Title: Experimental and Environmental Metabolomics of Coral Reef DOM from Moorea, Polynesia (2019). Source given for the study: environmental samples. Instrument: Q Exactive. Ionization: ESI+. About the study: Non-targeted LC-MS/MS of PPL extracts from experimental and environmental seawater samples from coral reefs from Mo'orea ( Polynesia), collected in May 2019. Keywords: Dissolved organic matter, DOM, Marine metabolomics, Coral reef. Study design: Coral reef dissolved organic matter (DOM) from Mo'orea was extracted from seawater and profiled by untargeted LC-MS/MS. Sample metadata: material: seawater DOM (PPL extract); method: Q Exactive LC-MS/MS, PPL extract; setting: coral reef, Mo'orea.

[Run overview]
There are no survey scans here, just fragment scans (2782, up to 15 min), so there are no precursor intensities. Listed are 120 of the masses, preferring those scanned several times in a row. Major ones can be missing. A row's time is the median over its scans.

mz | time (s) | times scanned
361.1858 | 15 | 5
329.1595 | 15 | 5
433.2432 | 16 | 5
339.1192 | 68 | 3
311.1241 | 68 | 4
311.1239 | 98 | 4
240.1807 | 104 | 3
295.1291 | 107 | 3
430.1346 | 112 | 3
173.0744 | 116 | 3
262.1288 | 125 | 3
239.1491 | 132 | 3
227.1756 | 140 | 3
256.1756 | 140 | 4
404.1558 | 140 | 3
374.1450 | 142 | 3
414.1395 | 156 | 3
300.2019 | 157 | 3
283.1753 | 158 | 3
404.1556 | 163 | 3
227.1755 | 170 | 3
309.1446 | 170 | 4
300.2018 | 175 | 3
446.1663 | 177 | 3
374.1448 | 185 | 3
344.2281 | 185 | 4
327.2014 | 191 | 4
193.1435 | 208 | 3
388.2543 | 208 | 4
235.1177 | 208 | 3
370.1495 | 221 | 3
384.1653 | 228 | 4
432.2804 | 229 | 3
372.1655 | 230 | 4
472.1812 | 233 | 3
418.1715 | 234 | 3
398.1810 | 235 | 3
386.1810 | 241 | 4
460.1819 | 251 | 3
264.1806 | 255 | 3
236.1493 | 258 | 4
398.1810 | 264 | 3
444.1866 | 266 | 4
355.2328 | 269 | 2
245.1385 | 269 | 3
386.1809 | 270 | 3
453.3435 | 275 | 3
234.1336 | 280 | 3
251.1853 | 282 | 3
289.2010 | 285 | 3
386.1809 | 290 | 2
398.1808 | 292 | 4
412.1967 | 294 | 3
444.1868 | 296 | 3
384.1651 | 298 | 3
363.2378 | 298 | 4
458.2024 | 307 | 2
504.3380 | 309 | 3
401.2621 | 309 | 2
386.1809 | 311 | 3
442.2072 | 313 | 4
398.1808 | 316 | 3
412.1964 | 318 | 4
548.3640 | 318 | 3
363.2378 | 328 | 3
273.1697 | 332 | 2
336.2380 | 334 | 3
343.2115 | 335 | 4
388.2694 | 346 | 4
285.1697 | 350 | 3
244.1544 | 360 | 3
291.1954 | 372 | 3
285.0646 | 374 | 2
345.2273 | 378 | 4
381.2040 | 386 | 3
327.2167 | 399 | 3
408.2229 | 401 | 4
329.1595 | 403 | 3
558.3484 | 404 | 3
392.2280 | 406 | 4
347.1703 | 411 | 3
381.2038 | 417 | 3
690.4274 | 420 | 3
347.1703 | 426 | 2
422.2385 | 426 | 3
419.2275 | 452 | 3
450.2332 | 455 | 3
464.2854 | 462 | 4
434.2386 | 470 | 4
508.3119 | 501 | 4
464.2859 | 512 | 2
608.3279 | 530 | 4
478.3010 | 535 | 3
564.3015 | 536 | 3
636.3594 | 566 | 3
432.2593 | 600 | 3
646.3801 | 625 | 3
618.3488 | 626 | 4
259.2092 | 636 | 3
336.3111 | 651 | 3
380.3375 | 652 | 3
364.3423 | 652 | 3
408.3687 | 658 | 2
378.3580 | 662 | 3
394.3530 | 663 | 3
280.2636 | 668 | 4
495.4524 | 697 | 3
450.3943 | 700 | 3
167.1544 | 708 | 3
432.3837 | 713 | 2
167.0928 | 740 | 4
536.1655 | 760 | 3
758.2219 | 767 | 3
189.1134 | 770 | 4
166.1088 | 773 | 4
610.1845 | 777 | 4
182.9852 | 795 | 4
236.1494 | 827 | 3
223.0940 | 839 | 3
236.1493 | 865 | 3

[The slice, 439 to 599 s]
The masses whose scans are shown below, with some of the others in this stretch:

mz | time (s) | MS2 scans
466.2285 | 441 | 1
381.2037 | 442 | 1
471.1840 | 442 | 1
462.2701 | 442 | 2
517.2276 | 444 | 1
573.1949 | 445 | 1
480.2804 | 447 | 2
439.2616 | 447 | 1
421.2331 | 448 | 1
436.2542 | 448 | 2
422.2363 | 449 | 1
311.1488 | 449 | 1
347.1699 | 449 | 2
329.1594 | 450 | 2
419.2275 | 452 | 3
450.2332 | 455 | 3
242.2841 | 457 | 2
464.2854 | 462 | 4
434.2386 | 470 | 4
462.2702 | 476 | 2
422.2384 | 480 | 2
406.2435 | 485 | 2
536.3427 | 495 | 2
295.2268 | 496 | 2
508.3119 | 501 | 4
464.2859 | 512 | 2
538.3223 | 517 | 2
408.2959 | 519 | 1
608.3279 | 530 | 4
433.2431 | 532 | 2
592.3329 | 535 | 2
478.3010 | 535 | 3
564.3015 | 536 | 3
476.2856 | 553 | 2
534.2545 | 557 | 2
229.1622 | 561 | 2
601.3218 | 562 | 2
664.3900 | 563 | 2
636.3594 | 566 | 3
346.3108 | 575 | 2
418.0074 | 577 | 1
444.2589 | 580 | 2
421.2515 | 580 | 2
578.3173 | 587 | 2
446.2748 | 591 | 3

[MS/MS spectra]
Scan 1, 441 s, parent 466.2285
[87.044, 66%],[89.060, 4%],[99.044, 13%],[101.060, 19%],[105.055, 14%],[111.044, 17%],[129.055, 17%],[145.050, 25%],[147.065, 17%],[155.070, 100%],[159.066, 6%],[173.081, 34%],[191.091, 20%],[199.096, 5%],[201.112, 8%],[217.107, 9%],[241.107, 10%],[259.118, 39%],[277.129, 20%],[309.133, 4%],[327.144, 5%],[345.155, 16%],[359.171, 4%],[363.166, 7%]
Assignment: Likely CC(O)CC(=O)OC(C)CC(=O)OC(C)CC(=O)OC(C)CC(=O)OC(C)CC(=O)O (C20H32O11, [M+NH4]+). (p = 0.71). Class: Carboxylic acids and derivatives.
Fragment ions: 87.044: C4H7O2+ | 99.044: C5H7O2+ | 101.060: C5H9O2+ | 105.055: C4H9O3+ | 111.044: C6H7O2+ | 145.050: C6H9O4+ (*CC(=O)OC(C)CC(=O)O) | 147.065: C6H11O4+ (*CC(=O)OC(C)CC(=O)O) | 155.070: C8H11O3+ | 159.066: C7H11O4+ | 173.081: C8H13O4+ | 191.091: C8H15O5+ | 199.096: C10H15O4+ | 201.112: C10H17O4+ | 217.107: C10H17O5+ (*C(C)OC(=O)CC(C)OC(=O)CC(C)O) | 241.107: C12H17O5+ | 259.118: C12H19O6+ | 277.129: C12H21O7+ (loss of C8H15NO4) | 345.155: C16H25O8+ (loss of C4H11NO3) | 359.171: C17H27O8+ (loss of C3H9NO3) | 363.166: C16H27O9+ (loss of C4H9NO2)
Candidates for C20H32O11 [M+NH4]+, with the chance of each: CC(O)CC(=O)OC(C)CC(=O)OC(C)CC(=O)OC(C)CC(=O)OC(C)CC(=O)O 0.71 | not listed 0.29

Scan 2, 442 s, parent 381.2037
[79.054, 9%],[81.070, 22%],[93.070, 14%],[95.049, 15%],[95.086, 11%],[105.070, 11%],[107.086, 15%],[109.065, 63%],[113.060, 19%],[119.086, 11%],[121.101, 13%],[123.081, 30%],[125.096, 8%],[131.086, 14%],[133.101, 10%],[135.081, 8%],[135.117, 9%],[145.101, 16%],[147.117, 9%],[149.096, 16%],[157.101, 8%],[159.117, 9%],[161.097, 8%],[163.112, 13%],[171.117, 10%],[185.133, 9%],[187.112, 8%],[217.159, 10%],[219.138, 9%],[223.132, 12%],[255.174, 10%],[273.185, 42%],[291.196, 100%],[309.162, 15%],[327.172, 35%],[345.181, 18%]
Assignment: Tentative formulas, best first: C22H30NaO4+, score 0.10. Mass differences fit 3 H2O to 327.172. Small ions: 171.117 C13H15+, 163.112 C11H15O+, 159.117 C12H15+, 157.101 C12H13+, 149.096 C10H13O+, 147.117 C11H15+, 145.101 C11H13+, 135.117 C10H15+, 135.081 C9H11O+, 133.101 C10H13+, 131.086 C10H11+, 125.096 C8H13O+, 123.081 C8H11O+, 121.101 C9H13+, 119.086 C9H11+, 113.060 C6H9O2+, 109.065 C7H9O+, 107.086 C8H11+, 105.070 C8H9+, 95.086 C7H11+, 95.049 C6H7O+, 93.070 C7H9+, 81.070 C6H9+, 79.054 C6H7+.

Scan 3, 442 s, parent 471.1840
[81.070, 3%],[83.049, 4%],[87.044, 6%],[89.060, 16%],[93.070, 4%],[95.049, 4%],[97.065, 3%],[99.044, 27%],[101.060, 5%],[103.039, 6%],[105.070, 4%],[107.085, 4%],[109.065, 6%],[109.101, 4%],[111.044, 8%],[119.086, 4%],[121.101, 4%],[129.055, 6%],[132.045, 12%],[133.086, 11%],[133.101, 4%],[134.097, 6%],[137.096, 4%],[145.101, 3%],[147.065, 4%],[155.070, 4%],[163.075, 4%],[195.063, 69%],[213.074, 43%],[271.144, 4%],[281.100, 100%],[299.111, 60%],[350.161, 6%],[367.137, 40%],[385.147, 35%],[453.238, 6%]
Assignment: Appears at about the same time as scan 1, and together they fit one molecule, C20H32O11, as [M+NH4]+ there and [M+Na]+ here. From this scan alone: Tentative formulas, best first: C20H32NaO11+, score 0.40. Small ions: 134.097 C9H12N+, 133.086 C6H13O3+, 111.044 C6H7O2+, 109.065 C7H9O+, 103.039 C4H7O3+, 101.060 C5H9O2+, 99.044 C5H7O2+, 89.060 C4H9O2+, 87.044 C4H7O2+. Possible markers: 89.060 (polyethylene glycol unit).

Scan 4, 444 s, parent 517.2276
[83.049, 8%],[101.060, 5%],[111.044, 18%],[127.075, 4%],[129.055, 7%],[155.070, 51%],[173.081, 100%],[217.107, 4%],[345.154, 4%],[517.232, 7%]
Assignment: Likely formula C24H36O12 ([M+H]+, ion C24H37O12+). (p = 0.81). Class: Carboxylic acids and derivatives.
Fragment ions: 83.049: C5H7O+ | 101.060: C5H9O2+ | 111.044: C6H7O2+ | 155.070: C8H11O3+ | 173.081: C8H13O4+ | 217.107: C10H17O5+ | 517.232: precursor
Candidates for C24H36O12 [M+H]+, with the chance of each: O=C1CCCCC(=O)OCCOC(=O)CCCCC(=O)OCCOC(=O)CCCCC(=O)OCCO1 (in silico) 0.20 | not listed 0.80

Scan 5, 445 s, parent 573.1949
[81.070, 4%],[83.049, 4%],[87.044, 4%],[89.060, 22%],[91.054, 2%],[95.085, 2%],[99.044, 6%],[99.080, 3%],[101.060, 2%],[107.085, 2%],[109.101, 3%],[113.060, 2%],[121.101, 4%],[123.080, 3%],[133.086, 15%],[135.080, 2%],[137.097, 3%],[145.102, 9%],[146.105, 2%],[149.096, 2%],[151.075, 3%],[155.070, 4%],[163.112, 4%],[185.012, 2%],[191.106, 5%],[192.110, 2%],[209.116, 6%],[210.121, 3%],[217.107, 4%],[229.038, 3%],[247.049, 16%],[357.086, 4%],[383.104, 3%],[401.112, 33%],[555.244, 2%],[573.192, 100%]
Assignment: Likely formula C24H38O13 ([M+K]+, ion C24H38KO13+). (p = 0.88). Class: Carboxylic acids and derivatives. Another ion of the same compound would help confirm this.
Fragment ions: 81.070: C6H9+ | 83.049: C5H7O+ | 87.044: C4H7O2+ | 89.060: C4H9O2+ | 91.054: C7H7+ | 95.085: C7H11+ | 99.044: C5H7O2+ | 99.080: C6H11O+ | 101.060: C5H9O2+ | 107.085: C8H11+ | 109.101: C8H13+ | 113.060: C6H9O2+ | 121.101: C9H13+ | 123.080: C8H11O+ | 133.086: C6H13O3+ | 135.080: C9H11O+ | 137.097: C9H13O+ | 145.102: C11H13+ | 149.096: C10H13O+ | 151.075: C9H11O2+ | 155.070: C8H11O3+ | 163.112: C11H15O+ | 191.106: C12H15O2+ | 209.116: C12H17O3+ | 217.107: C10H17O5+ | 573.192: precursor

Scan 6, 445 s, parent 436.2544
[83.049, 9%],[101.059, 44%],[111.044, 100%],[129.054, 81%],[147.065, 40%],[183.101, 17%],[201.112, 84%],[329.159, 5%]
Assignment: Tentatively (AA-BD)2 linear, O=C(O)CCCCC(=O)OCCCCOC(=O)CCCCC(=O)OCCCCO (C20H34O9, [M+NH4]+). (p = 0.63).
Fragment ions: 83.049: C5H7O+ | 101.059: C5H9O2+ | 111.044: C6H7O2+ | 147.065: C6H11O4+ | 183.101: C10H15O3+ | 201.112: C10H17O4+
Candidates for C20H34O9 [M+NH4]+, with the chance of each: (AA-BD)2 linear, O=C(O)CCCCC(=O)OCCCCOC(=O)CCCCC(=O)OCCCCO 0.63 | not listed 0.37

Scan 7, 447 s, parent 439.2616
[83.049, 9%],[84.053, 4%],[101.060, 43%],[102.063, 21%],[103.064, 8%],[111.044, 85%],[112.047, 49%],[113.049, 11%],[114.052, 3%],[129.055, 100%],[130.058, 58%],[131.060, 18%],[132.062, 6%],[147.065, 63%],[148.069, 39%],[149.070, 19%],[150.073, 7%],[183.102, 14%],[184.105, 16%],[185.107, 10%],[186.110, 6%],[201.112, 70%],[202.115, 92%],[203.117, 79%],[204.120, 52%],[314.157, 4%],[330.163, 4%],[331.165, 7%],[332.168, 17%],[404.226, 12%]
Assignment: Mass differences fit H2O + NH3 to 404.226. Small ions: 147.065 C6H11O4+, 111.044 C6H7O2+, 101.060 C5H9O2+, 83.049 C5H7O+.

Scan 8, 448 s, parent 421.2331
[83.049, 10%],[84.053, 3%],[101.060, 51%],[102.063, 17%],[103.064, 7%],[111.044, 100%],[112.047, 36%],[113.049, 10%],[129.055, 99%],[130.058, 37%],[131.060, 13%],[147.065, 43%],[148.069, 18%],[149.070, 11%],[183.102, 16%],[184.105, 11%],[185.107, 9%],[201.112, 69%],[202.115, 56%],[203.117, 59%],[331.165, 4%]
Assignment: Tentative formulas, best first: C18H39NaO7P+, score 0.42. Small ions: 147.065 C6H11O4+, 111.044 C6H7O2+, 101.060 C5H9O2+, 83.049 C5H7O+.

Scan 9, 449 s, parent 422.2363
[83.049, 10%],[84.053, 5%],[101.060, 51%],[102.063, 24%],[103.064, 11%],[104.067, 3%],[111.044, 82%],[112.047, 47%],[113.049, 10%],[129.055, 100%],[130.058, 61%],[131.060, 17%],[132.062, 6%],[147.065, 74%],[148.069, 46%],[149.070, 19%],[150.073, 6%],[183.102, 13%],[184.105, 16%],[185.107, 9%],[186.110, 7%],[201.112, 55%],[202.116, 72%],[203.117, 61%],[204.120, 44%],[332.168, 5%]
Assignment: Small ions: 147.065 C6H11O4+, 111.044 C6H7O2+, 101.060 C5H9O2+, 83.049 C5H7O+.

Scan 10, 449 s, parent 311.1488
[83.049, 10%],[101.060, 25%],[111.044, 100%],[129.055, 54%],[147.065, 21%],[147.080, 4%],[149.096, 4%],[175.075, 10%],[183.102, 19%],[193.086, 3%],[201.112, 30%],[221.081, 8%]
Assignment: Likely formula C16H22O6 ([M+H]+, ion C16H23O6+). This scan alone may not settle the call. (p = 0.84).
Fragment ions: 83.049: C5H7O+ | 101.060: C5H9O2+ | 111.044: C6H7O2+ | 147.065: C6H11O4+ (loss of C10H12O2) | 147.080: C10H11O+ (loss of C6H12O5) | 175.075: C11H11O2+ (loss of C5H12O4) | 183.102: C10H15O3+ (loss of C6H8O3) | 201.112: C10H17O4+ (loss of C6H6O2) | 221.081: C12H13O4+ (loss of C4H10O2)

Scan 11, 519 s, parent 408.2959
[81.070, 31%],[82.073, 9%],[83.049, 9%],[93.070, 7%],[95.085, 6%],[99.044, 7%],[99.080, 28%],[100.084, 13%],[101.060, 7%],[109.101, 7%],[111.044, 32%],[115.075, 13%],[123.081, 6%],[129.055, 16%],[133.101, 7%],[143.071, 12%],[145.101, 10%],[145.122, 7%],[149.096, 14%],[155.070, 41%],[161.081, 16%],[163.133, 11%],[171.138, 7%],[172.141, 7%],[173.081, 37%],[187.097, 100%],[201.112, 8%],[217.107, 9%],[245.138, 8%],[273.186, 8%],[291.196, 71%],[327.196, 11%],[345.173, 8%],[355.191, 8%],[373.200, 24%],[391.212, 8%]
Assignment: Likely formula C20H38O7 ([M+NH4]+, ion C20H42NO7+). This scan alone may not settle the call. (p = 0.89).
Fragment ions: 81.070: C6H9+ | 83.049: C5H7O+ | 93.070: C7H9+ | 95.085: C7H11+ | 99.044: C5H7O2+ | 99.080: C6H11O+ | 101.060: C5H9O2+ | 109.101: C8H13+ | 111.044: C6H7O2+ | 115.075: C6H11O2+ | 123.081: C8H11O+ | 133.101: C10H13+ | 143.071: C7H11O3+ | 145.101: C11H13+ | 145.122: C8H17O2+ | 149.096: C10H13O+ | 155.070: C8H11O3+ | 161.081: C7H13O4+ | 163.133: C8H19O3+ | 171.138: C10H19O2+ | 173.081: C8H13O4+ | 187.097: C9H15O4+ | 201.112: C10H17O4+ | 217.107: C10H17O5+ | 291.196: C18H27O3+

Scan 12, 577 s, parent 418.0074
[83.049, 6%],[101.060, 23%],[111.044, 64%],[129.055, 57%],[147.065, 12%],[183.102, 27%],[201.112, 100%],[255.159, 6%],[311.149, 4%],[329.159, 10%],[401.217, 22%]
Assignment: Small ions: 147.065 C6H11O4+, 111.044 C6H7O2+, 101.060 C5H9O2+, 83.049 C5H7O+.

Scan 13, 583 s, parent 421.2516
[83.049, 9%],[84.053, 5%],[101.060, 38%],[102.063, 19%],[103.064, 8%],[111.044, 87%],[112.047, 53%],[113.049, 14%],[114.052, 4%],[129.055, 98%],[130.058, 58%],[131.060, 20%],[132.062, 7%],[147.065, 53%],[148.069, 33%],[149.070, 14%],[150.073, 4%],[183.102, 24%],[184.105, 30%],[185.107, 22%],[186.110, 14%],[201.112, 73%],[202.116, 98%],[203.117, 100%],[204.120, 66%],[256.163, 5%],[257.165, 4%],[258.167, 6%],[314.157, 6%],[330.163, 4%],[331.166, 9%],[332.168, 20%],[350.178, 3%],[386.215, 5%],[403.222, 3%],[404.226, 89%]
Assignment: Reads as magnesium adduct ion (MgC18H39NO8+). (p = 0.69)

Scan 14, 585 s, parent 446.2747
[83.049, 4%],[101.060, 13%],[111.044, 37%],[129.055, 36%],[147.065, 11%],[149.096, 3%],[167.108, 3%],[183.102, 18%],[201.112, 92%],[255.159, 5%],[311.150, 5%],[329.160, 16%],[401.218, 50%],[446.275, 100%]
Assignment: Tentative composition C22H40NO8+. (p = 0.72).
Fragment ions: 83.049: C5H7O+ | 101.060: C5H9O2+ | 111.044: C6H7O2+ | 147.065: C6H11O4+ | 183.102: C10H15O3+ | 201.112: C10H17O4+ | 255.159: C14H23O4+ (loss of C8H17NO4) | 329.160: C16H25O7+ (loss of C6H15NO) | 401.218: C20H33O8+ (loss of C2H7N) | 446.275: precursor

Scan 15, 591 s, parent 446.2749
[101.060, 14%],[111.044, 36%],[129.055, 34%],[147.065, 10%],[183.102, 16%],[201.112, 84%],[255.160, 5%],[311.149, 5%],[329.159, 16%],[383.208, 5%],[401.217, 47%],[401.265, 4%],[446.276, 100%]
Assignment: Tentative composition C22H40NO8+. (p = 0.72).
Fragment ions: 101.060: C5H9O2+ | 111.044: C6H7O2+ | 147.065: C6H11O4+ | 183.102: C10H15O3+ | 201.112: C10H17O4+ | 255.160: C14H23O4+ (loss of C8H17NO4) | 329.159: C16H25O7+ (loss of C6H15NO) | 383.208: C20H31O7+ | 401.217: C20H33O8+ (loss of C2H7N) | 446.276: precursor

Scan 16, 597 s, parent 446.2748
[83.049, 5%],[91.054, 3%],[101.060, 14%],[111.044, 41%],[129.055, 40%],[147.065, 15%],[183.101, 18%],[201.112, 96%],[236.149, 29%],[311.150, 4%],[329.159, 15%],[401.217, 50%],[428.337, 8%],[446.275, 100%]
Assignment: Tentative composition C22H40NO8+. (p = 0.72).
Fragment ions: 83.049: C5H7O+ | 101.060: C5H9O2+ | 111.044: C6H7O2+ | 147.065: C6H11O4+ | 183.101: C10H15O3+ | 201.112: C10H17O4+ | 236.149: C10H22NO5+ | 329.159: C16H25O7+ (loss of C6H15NO) | 401.217: C20H33O8+ (loss of C2H7N) | 446.275: precursor

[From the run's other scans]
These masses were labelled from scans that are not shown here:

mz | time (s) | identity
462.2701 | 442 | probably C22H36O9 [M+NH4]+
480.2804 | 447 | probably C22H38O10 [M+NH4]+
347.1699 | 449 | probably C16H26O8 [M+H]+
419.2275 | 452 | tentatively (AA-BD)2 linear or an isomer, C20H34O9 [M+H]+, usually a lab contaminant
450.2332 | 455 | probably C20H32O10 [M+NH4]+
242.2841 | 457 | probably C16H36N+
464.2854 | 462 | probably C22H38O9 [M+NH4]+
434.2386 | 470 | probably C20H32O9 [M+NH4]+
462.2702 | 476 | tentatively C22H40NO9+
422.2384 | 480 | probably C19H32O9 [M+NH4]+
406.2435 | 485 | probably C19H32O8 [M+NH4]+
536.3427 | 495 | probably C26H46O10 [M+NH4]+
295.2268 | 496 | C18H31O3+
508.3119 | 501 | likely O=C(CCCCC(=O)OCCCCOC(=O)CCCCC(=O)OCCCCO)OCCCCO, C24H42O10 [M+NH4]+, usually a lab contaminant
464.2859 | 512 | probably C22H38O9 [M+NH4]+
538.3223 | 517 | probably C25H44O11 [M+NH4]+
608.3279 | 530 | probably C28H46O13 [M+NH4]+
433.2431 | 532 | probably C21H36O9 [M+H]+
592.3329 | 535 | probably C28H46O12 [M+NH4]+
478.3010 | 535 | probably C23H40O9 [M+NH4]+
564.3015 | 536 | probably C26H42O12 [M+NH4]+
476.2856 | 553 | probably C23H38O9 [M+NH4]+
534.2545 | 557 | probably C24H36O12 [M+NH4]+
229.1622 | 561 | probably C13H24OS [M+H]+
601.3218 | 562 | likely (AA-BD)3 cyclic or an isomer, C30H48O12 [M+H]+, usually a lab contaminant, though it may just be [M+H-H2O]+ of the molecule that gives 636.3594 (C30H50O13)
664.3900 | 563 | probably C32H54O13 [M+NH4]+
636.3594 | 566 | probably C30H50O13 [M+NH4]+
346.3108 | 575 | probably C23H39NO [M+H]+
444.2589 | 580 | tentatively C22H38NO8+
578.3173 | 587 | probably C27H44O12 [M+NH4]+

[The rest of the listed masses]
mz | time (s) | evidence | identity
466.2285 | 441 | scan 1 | likely CC(O)CC(=O)OC(C)CC(=O)OC(C)CC(=O)OC(C)CC(=O)OC(C)CC(=O)O, C20H32O11 [M+NH4]+
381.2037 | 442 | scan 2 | unknown
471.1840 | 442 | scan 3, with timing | probably [M+Na]+ of the molecule that gives 466.2285 (C20H32O11)
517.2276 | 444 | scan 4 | probably C24H36O12 [M+H]+
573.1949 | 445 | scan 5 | probably C24H38O13 [M+K]+
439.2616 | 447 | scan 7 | unknown
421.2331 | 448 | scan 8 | unknown
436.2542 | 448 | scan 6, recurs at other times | tentatively (AA-BD)2 linear, C20H34O9 [M+NH4]+, usually a lab contaminant (perhaps background, or a peak's tail)
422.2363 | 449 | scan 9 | unknown
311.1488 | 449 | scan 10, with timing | probably [M+H-2H2O]+ of the molecule that gives 347.1699 (C16H26O8)
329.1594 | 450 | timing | probably [M+H-H2O]+ of the molecule that gives 347.1699 (C16H26O8)
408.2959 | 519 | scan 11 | probably C20H38O7 [M+NH4]+
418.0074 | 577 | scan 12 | unknown
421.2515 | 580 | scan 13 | probably a magnesium adduct ion
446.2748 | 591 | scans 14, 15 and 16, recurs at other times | tentatively C22H40NO8+ (perhaps background, or a peak's tail)

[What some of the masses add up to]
- At 441 s, 2 masses probably come from one molecule, likely CC(O)CC(=O)OC(C)CC(=O)OC(C)CC(=O)OC(C)CC(=O)OC(C)CC(=O)O (C20H32O11): 466.2285 [M+NH4]+ and 471.1840 [M+Na]+.
- At 449 s, 3 masses probably come from one molecule, C16H26O8: 347.1699 [M+H]+, 329.1594 [M+H-H2O]+ and 311.1488 [M+H-2H2O]+.